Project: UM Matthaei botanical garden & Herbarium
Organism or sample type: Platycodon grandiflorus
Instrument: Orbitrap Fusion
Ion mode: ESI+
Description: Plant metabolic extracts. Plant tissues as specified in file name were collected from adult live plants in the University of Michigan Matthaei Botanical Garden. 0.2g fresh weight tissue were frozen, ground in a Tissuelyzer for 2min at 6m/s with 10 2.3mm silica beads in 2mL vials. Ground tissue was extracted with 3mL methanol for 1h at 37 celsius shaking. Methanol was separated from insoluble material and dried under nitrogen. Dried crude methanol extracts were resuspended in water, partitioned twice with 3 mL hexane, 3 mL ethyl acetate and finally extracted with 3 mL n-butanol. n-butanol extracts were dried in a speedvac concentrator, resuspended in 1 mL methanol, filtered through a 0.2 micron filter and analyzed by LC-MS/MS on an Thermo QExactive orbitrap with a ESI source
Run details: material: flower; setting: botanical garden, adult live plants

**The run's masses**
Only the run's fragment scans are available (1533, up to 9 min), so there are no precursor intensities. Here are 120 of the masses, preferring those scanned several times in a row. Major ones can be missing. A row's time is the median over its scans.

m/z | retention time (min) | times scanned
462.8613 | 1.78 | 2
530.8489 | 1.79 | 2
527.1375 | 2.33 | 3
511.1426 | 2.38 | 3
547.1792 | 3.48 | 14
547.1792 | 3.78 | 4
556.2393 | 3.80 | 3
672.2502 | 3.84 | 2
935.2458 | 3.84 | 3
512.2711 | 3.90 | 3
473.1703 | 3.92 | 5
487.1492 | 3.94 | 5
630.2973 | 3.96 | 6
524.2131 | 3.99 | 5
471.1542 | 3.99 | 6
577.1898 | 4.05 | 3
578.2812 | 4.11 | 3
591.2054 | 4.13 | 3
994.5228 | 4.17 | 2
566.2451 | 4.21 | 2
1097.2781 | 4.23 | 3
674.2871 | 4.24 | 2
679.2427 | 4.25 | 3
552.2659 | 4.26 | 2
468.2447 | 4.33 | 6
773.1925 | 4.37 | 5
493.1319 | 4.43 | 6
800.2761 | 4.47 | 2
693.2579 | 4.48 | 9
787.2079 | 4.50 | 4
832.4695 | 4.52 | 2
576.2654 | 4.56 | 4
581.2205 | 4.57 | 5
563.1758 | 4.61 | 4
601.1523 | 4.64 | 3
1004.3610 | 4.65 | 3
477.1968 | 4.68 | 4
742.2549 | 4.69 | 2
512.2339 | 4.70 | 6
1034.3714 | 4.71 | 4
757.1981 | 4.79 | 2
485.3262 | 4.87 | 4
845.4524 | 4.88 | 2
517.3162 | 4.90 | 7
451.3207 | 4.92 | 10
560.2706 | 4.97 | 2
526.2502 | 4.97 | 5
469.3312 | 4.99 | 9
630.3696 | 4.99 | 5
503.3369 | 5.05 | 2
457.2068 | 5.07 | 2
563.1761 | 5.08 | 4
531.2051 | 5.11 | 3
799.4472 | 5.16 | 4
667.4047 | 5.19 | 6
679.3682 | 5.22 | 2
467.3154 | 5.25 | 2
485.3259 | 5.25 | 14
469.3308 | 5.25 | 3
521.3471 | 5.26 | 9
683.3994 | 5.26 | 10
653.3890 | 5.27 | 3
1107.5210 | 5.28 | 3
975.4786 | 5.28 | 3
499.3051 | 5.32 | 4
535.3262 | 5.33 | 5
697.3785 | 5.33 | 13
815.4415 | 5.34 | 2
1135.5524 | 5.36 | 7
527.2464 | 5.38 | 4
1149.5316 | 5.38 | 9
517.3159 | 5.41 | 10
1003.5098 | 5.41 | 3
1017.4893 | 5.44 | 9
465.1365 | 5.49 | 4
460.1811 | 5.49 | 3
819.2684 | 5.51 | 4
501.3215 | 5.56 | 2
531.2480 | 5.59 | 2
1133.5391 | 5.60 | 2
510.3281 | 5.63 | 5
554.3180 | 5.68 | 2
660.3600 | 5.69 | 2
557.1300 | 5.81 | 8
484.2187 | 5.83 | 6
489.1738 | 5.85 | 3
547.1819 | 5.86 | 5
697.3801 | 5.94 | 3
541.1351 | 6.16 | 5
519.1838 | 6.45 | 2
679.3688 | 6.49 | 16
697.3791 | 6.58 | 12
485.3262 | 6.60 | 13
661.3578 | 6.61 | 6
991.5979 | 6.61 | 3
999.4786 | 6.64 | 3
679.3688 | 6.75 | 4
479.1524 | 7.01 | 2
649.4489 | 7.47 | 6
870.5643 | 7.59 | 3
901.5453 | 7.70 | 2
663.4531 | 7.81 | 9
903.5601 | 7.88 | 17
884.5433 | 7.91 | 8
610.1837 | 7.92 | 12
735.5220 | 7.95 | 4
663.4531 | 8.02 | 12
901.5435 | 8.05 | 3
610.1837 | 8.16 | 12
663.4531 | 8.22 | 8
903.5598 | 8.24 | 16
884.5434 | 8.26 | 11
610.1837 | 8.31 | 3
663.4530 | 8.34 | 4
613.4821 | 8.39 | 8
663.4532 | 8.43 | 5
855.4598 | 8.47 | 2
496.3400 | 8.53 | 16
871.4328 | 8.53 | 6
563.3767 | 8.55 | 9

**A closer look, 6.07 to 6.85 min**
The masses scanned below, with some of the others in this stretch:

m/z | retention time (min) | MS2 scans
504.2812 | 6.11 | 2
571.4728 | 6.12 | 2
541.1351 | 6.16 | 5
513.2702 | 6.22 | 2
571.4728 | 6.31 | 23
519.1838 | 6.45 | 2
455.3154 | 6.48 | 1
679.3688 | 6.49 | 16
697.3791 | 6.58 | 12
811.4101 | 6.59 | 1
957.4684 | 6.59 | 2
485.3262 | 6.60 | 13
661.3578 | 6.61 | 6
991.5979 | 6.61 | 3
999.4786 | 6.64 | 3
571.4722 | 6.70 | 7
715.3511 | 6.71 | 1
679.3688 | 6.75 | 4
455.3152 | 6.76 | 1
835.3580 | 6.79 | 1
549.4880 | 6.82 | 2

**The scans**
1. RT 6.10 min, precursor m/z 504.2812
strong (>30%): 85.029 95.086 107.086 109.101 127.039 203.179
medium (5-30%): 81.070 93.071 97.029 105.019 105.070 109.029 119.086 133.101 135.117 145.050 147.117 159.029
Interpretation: C24H42NO10+; most likely C24H38O10 as [M+NH4]+. No structure assigned. Confidence 0.99. Class: Prenol lipids.
Assigned peaks: 81.070 C6H9+ | 85.029 C4H5O2+ | 93.071 C7H9+ | 95.086 C7H11+ | 97.029 C5H5O2+ | 105.019 C3H5O4+ | 105.070 C8H9+ | 107.086 C8H11+ | 109.029 C6H5O2+ | 109.101 C8H13+ | 119.086 C9H11+ | 127.039 C6H7O3+ | 133.101 C10H13+ | 135.117 C10H15+ | 145.050 C6H9O4+ | 147.117 C11H15+ | 159.029 C6H7O5+ | 203.179 C15H23+

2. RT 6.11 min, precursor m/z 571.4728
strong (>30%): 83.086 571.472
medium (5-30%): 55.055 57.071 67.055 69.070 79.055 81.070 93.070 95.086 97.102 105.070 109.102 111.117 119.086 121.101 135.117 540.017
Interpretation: Ion formula probably C37H63O4+.
Assigned peaks: 55.055 C4H7+ | 57.071 C4H9+ | 67.055 C5H7+ | 69.070 C5H9+ | 79.055 C6H7+ | 81.070 C6H9+ | 83.086 C6H11+ | 93.070 C7H9+ | 95.086 C7H11+ | 97.102 C7H13+ | 105.070 C8H9+ | 109.102 C8H13+ | 111.117 C8H15+ | 119.086 C9H11+ | 121.101 C9H13+ | 135.117 C10H15+ | 571.472 C37H63O4+ precursor

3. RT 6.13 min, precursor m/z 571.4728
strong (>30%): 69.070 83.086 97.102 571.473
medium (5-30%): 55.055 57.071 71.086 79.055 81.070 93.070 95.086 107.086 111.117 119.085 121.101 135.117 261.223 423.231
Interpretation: Ion formula probably C37H63O4+.
Assigned peaks: 55.055 C4H7+ | 57.071 C4H9+ | 69.070 C5H9+ | 71.086 C5H11+ | 79.055 C6H7+ | 81.070 C6H9+ | 83.086 C6H11+ | 93.070 C7H9+ | 95.086 C7H11+ | 97.102 C7H13+ | 107.086 C8H11+ | 111.117 C8H15+ | 119.085 C9H11+ | 121.101 C9H13+ | 135.117 C10H15+ | 571.473 C37H63O4+ precursor

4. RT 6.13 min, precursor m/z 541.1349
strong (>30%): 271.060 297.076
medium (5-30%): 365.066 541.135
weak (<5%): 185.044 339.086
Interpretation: Ion formula probably C27H25O12+. Confidence 0.54.
Assigned peaks: 185.044 C8H9O5+ | 271.060 C15H11O5+ | 297.076 C17H13O5+ | 365.066 C20H13O7+ | 541.135 C27H25O12+ precursor

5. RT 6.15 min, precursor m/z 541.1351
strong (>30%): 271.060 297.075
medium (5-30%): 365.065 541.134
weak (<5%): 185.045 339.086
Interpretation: Ion formula probably C27H25O12+. Confidence 0.54.
Assigned peaks: 271.060 C15H11O5+ | 297.075 C17H13O5+ | 365.065 C20H13O7+ | 541.134 C27H25O12+ precursor

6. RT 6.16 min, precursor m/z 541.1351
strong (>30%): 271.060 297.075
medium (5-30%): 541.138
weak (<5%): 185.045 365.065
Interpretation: Ion formula probably C27H25O12+. Confidence 0.54.
Assigned peaks: 271.060 C15H11O5+ | 297.075 C17H13O5+ | 365.065 C20H13O7+ | 541.138 C27H25O12+ precursor

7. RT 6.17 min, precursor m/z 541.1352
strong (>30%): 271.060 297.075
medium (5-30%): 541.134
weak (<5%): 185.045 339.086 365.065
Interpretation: Ion formula probably C27H25O12+. Confidence 0.54.
Assigned peaks: 271.060 C15H11O5+ | 297.075 C17H13O5+ | 365.065 C20H13O7+ | 541.134 C27H25O12+ precursor

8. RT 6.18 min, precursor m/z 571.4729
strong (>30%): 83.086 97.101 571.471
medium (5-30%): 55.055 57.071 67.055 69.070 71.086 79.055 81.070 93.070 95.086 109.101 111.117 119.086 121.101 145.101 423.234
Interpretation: Ion formula probably C37H63O4+.
Assigned peaks: 55.055 C4H7+ | 57.071 C4H9+ | 67.055 C5H7+ | 69.070 C5H9+ | 71.086 C5H11+ | 79.055 C6H7+ | 81.070 C6H9+ | 83.086 C6H11+ | 93.070 C7H9+ | 95.086 C7H11+ | 97.101 C7H13+ | 109.101 C8H13+ | 111.117 C8H15+ | 119.086 C9H11+ | 121.101 C9H13+ | 145.101 C11H13+ | 571.471 C37H63O4+ precursor

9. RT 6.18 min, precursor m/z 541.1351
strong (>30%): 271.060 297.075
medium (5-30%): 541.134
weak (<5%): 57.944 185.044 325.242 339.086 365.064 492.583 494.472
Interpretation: Ion formula probably C27H25O12+. Confidence 0.54.
Assigned peaks: 271.060 C15H11O5+ | 297.075 C17H13O5+ | 541.134 C27H25O12+ precursor

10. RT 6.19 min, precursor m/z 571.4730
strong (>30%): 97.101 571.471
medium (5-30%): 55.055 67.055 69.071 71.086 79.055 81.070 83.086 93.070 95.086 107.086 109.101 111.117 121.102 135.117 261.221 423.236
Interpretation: Ion formula probably C37H63O4+.
Assigned peaks: 55.055 C4H7+ | 67.055 C5H7+ | 69.071 C5H9+ | 71.086 C5H11+ | 79.055 C6H7+ | 81.070 C6H9+ | 83.086 C6H11+ | 93.070 C7H9+ | 95.086 C7H11+ | 97.101 C7H13+ | 107.086 C8H11+ | 109.101 C8H13+ | 111.117 C8H15+ | 121.102 C9H13+ | 135.117 C10H15+ | 261.221 C18H29O+ | 571.471 C37H63O4+ precursor

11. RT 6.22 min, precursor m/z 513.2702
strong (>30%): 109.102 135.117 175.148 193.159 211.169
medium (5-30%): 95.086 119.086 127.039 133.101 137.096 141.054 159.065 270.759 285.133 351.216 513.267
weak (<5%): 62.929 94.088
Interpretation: Tentative formulas, best first: C26H41O10+, score 0.81. Under C26H41O10+: peaks explained: 351.216 C20H31O5+, 285.133 C14H21O6+, 211.169 C13H23O2+, 193.159 C13H21O+, 175.148 C13H19+, 159.065 C7H11O4+, 141.054 C7H9O3+, 137.096 C9H13O+, 135.117 C10H15+, 133.101 C10H13+, 127.039 C6H7O3+, 119.086 C9H11+, 109.102 C8H13+, 95.086 C7H11+. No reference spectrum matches.

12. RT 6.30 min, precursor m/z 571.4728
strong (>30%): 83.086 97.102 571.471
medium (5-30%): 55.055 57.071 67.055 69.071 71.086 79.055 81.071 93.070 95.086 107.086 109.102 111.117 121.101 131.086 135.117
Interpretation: Composition C37H63O4+; not identified further. Confidence 0.99. Class: Glycerolipids.
Assigned peaks: 55.055 C4H7+ | 57.071 C4H9+ | 67.055 C5H7+ | 69.071 C5H9+ | 71.086 C5H11+ | 79.055 C6H7+ | 81.071 C6H9+ | 83.086 C6H11+ | 93.070 C7H9+ | 95.086 C7H11+ | 97.102 C7H13+ | 107.086 C8H11+ | 109.102 C8H13+ | 111.117 C8H15+ | 121.101 C9H13+ | 131.086 C10H11+ | 135.117 C10H15+ | 571.471 C37H63O4+ precursor

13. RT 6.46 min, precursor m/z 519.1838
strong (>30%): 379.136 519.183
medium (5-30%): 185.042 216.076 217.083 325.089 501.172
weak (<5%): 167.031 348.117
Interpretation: C24H32NaO11+; most likely C24H32O11 as [M+Na]+. No structure assigned. Confidence 0.95.
Assigned peaks: 185.042 C6H10NaO5+ | 217.083 C11H14NaO3+ | 325.089 C13H18NaO8+ | 379.136 C17H24NaO8+ | 501.172 C24H30NaO10+ loss of H2O | 519.183 C24H32NaO11+ precursor

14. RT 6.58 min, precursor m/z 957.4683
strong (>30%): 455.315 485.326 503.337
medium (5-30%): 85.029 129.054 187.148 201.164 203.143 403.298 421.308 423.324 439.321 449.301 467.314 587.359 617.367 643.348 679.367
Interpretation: C47H73O20+; most likely C47H72O20 as [M+H]+. No structure assigned. Confidence 0.91.
Assigned peaks: 85.029 C4H5O2+ | 129.054 C6H9O3+ | 187.148 C14H19+ | 201.164 C15H21+ | 203.143 C14H19O+ | 403.298 C29H39O+ | 421.308 C29H41O2+ | 423.324 C29H43O2+ | 439.321 C29H43O3+ | 455.315 C29H43O4+ | 467.314 C30H43O4+ | 485.326 C30H45O5+ | 503.337 C30H47O6+ | 587.359 C34H51O8+ | 617.367 C35H53O9+ | 643.348 C36H51O10+ | 679.367 C36H55O12+

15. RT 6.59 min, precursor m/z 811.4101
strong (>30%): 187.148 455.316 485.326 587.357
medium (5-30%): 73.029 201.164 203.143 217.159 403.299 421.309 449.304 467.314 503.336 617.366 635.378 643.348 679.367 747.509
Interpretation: Ion formula probably C41H63O16+. Confidence 0.83.
Assigned peaks: 73.029 C3H5O2+ | 187.148 C14H19+ | 201.164 C15H21+ | 203.143 C14H19O+ | 217.159 C15H21O+ | 403.299 C29H39O+ | 421.309 C29H41O2+ | 449.304 C30H41O3+ | 455.316 C29H43O4+ | 467.314 C30H43O4+ | 485.326 C30H45O5+ | 503.336 C30H47O6+ | 587.357 C34H51O8+ | 617.366 C35H53O9+ | 635.378 C35H55O10+ | 643.348 C36H51O10+ | 679.367 C36H55O12+

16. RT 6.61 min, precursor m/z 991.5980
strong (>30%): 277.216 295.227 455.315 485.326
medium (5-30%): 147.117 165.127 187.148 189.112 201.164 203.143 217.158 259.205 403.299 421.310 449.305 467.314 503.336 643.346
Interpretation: Low-mass fragments fit 165.127 C11H17O+, 147.117 C11H15+. Formula: undetermined. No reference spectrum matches.

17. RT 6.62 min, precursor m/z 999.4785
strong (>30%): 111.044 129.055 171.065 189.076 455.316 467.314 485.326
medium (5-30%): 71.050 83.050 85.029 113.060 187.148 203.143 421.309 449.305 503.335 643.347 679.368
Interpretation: C49H75O21+; most likely C49H74O21 as [M+H]+. No structure assigned. Confidence 0.83. Class: Prenol lipids.
Assigned peaks: 71.050 C4H7O+ | 83.050 C5H7O+ | 85.029 C4H5O2+ | 111.044 C6H7O2+ | 113.060 C6H9O2+ | 129.055 C6H9O3+ | 171.065 C8H11O4+ | 187.148 C14H19+ | 189.076 C8H13O5+ | 203.143 C14H19O+ | 421.309 C29H41O2+ | 449.305 C30H41O3+ | 455.316 C29H43O4+ | 467.314 C30H43O4+ | 485.326 C30H45O5+ | 503.335 C30H47O6+ | 643.347 C36H51O10+ | 679.368 C36H55O12+

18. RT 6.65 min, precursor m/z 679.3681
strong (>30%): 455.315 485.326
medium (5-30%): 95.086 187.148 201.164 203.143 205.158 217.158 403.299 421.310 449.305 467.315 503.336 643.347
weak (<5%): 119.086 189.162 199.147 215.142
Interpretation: C36H55O12+; most likely C36H54O12 as [M+H]+. No structure assigned. Confidence 0.76.
Assigned peaks: 95.086 C7H11+ | 119.086 C9H11+ | 187.148 C14H19+ | 201.164 C15H21+ | 203.143 C14H19O+ | 205.158 C14H21O+ | 215.142 C15H19O+ | 217.158 C15H21O+ | 403.299 C29H39O+ | 421.310 C29H41O2+ | 449.305 C30H41O3+ | 455.315 C29H43O4+ | 467.315 C30H43O4+ | 485.326 C30H45O5+ | 503.336 C30H47O6+ | 643.347 C36H51O10+ loss of 2 H2O

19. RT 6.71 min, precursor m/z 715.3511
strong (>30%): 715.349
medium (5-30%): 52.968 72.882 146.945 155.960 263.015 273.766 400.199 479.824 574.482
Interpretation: Ion formula probably C43H47N4O6+. This scan alone may not settle the call.

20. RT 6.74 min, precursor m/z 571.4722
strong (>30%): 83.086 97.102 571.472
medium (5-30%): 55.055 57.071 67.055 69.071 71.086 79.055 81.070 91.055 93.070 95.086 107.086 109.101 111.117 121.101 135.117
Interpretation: Composition C37H63O4+; not identified further. Confidence 0.99. Class: Glycerolipids.
Assigned peaks: 55.055 C4H7+ | 57.071 C4H9+ | 67.055 C5H7+ | 69.071 C5H9+ | 71.086 C5H11+ | 79.055 C6H7+ | 81.070 C6H9+ | 83.086 C6H11+ | 91.055 C7H7+ | 93.070 C7H9+ | 95.086 C7H11+ | 97.102 C7H13+ | 107.086 C8H11+ | 109.101 C8H13+ | 111.117 C8H15+ | 121.101 C9H13+ | 135.117 C10H15+ | 571.472 C37H63O4+ precursor

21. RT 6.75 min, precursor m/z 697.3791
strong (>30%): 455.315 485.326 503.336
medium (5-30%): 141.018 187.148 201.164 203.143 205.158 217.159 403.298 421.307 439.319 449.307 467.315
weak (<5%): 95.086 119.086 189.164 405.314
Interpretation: C36H57O13+; most likely C36H56O13 as [M+H]+. No structure assigned. Confidence 0.99. Class: Steroids and steroid derivatives.
Assigned peaks: 95.086 C7H11+ | 119.086 C9H11+ | 141.018 C6H5O4+ | 187.148 C14H19+ | 189.164 C14H21+ | 201.164 C15H21+ | 203.143 C14H19O+ | 205.158 C14H21O+ | 217.159 C15H21O+ | 405.314 C29H41O+ | 439.319 C29H43O3+ | 455.315 C29H43O4+ | 467.315 C30H43O4+ | 485.326 C30H45O5+ | 503.336 C30H47O6+

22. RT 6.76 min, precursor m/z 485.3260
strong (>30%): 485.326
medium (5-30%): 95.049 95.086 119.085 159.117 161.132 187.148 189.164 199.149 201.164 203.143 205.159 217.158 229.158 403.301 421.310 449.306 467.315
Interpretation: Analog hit: Asiatic Acid | CC1CCC2(C(=O)O)CCC3(C)C(=CCC4C5(C)CC(O)C(O)C(C)(CO)C5CCC43C)C2C1C | [M+H-H2O]+ | delta +13.9793 | +O -H2. That gives C30H45O5+. The link is tentative.
Assigned peaks: 95.049 C6H7O+ | 95.086 C7H11+ | 119.085 C9H11+ | 159.117 C12H15+ | 161.132 C12H17+ | 187.148 C14H19+ | 189.164 C14H21+ | 199.149 C15H19+ | 201.164 C15H21+ | 203.143 C14H19O+ | 205.159 C14H21O+ | 217.158 C15H21O+ | 229.158 C16H21O+ | 421.310 C29H41O2+ loss of CH2O2 + H2O | 449.306 C30H41O3+ loss of 2 H2O | 467.315 C30H43O4+ loss of H2O | 485.326 C30H45O5+ precursor

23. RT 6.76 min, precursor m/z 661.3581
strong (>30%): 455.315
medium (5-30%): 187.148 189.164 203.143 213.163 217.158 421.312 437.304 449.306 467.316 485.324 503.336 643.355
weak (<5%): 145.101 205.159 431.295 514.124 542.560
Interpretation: Composition C36H53O11+; not identified further. Confidence 0.95.
Assigned peaks: 145.101 C11H13+ | 187.148 C14H19+ | 189.164 C14H21+ | 203.143 C14H19O+ | 205.159 C14H21O+ | 213.163 C16H21+ | 217.158 C15H21O+ | 421.312 C29H41O2+ | 431.295 C30H39O2+ | 437.304 C29H41O3+ | 449.306 C30H41O3+ | 455.315 C29H43O4+ | 467.316 C30H43O4+ | 485.324 C30H45O5+ | 503.336 C30H47O6+

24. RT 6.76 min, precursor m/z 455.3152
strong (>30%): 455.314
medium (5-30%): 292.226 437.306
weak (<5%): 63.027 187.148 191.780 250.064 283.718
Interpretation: Ion formula probably C29H43O4+.

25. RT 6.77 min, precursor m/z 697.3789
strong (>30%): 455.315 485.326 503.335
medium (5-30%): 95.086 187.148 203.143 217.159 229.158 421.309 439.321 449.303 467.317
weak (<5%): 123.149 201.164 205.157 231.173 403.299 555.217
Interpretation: C36H57O13+; most likely C36H56O13 as [M+H]+. No structure assigned. Confidence 0.99. Class: Steroids and steroid derivatives.
Assigned peaks: 95.086 C7H11+ | 187.148 C14H19+ | 201.164 C15H21+ | 203.143 C14H19O+ | 217.159 C15H21O+ | 229.158 C16H21O+ | 231.173 C16H23O+ | 421.309 C29H41O2+ | 439.321 C29H43O3+ | 455.315 C29H43O4+ | 467.317 C30H43O4+ | 485.326 C30H45O5+ | 503.335 C30H47O6+

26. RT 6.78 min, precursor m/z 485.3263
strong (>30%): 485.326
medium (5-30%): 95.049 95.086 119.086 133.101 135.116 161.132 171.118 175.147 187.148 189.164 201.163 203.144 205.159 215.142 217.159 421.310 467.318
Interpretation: Composition C30H45O5+; not identified further. Confidence 0.99.
Assigned peaks: 95.049 C6H7O+ | 95.086 C7H11+ | 119.086 C9H11+ | 133.101 C10H13+ | 135.116 C10H15+ | 161.132 C12H17+ | 171.118 C13H15+ | 175.147 C13H19+ | 187.148 C14H19+ | 189.164 C14H21+ | 201.163 C15H21+ | 203.144 C14H19O+ | 205.159 C14H21O+ | 215.142 C15H19O+ | 217.159 C15H21O+ | 421.310 C29H41O2+ loss of CH2O2 + H2O | 467.318 C30H43O4+ loss of H2O | 485.326 C30H45O5+ precursor

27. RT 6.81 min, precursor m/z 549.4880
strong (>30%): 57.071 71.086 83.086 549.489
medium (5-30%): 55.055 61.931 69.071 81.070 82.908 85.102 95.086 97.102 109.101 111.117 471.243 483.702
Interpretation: Composition C35H65O4+; not identified further. Confidence 0.97.
Assigned peaks: 55.055 C4H7+ | 57.071 C4H9+ | 69.071 C5H9+ | 71.086 C5H11+ | 81.070 C6H9+ | 83.086 C6H11+ | 85.102 C6H13+ | 95.086 C7H11+ | 97.102 C7H13+ | 109.101 C8H13+ | 111.117 C8H15+ | 549.489 C35H65O4+ precursor

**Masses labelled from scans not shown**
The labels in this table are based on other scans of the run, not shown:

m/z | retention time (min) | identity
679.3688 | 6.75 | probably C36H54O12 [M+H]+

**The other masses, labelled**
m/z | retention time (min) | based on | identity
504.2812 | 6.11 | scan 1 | probably C24H38O10 [M+NH4]+
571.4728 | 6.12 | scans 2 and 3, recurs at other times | tentatively C37H63O4+ (perhaps background, or a peak's tail)
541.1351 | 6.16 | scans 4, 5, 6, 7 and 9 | tentatively C27H25O12+
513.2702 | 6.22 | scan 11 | unlabelled
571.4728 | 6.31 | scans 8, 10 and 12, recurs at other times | tentatively C37H63O4+ (perhaps background, or a peak's tail)
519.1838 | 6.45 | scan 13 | probably C24H32O11 [M+Na]+
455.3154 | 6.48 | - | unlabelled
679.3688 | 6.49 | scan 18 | probably C36H54O12 [M+H]+
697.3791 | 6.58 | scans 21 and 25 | probably C36H56O13 [M+H]+
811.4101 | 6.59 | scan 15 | tentatively C41H63O16+
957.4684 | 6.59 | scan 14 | probably C47H72O20 [M+H]+
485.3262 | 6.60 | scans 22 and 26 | C30H45O5+
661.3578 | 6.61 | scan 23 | C36H53O11+
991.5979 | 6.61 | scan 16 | unlabelled
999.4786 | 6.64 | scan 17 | probably C49H74O21 [M+H]+
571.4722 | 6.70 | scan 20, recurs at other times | C37H63O4+ (perhaps background, or a peak's tail)
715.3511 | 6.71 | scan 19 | tentatively C43H47N4O6+
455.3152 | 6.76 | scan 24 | tentatively C29H43O4+
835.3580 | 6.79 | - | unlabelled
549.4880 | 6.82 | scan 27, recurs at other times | C35H65O4+ (perhaps background, or a peak's tail)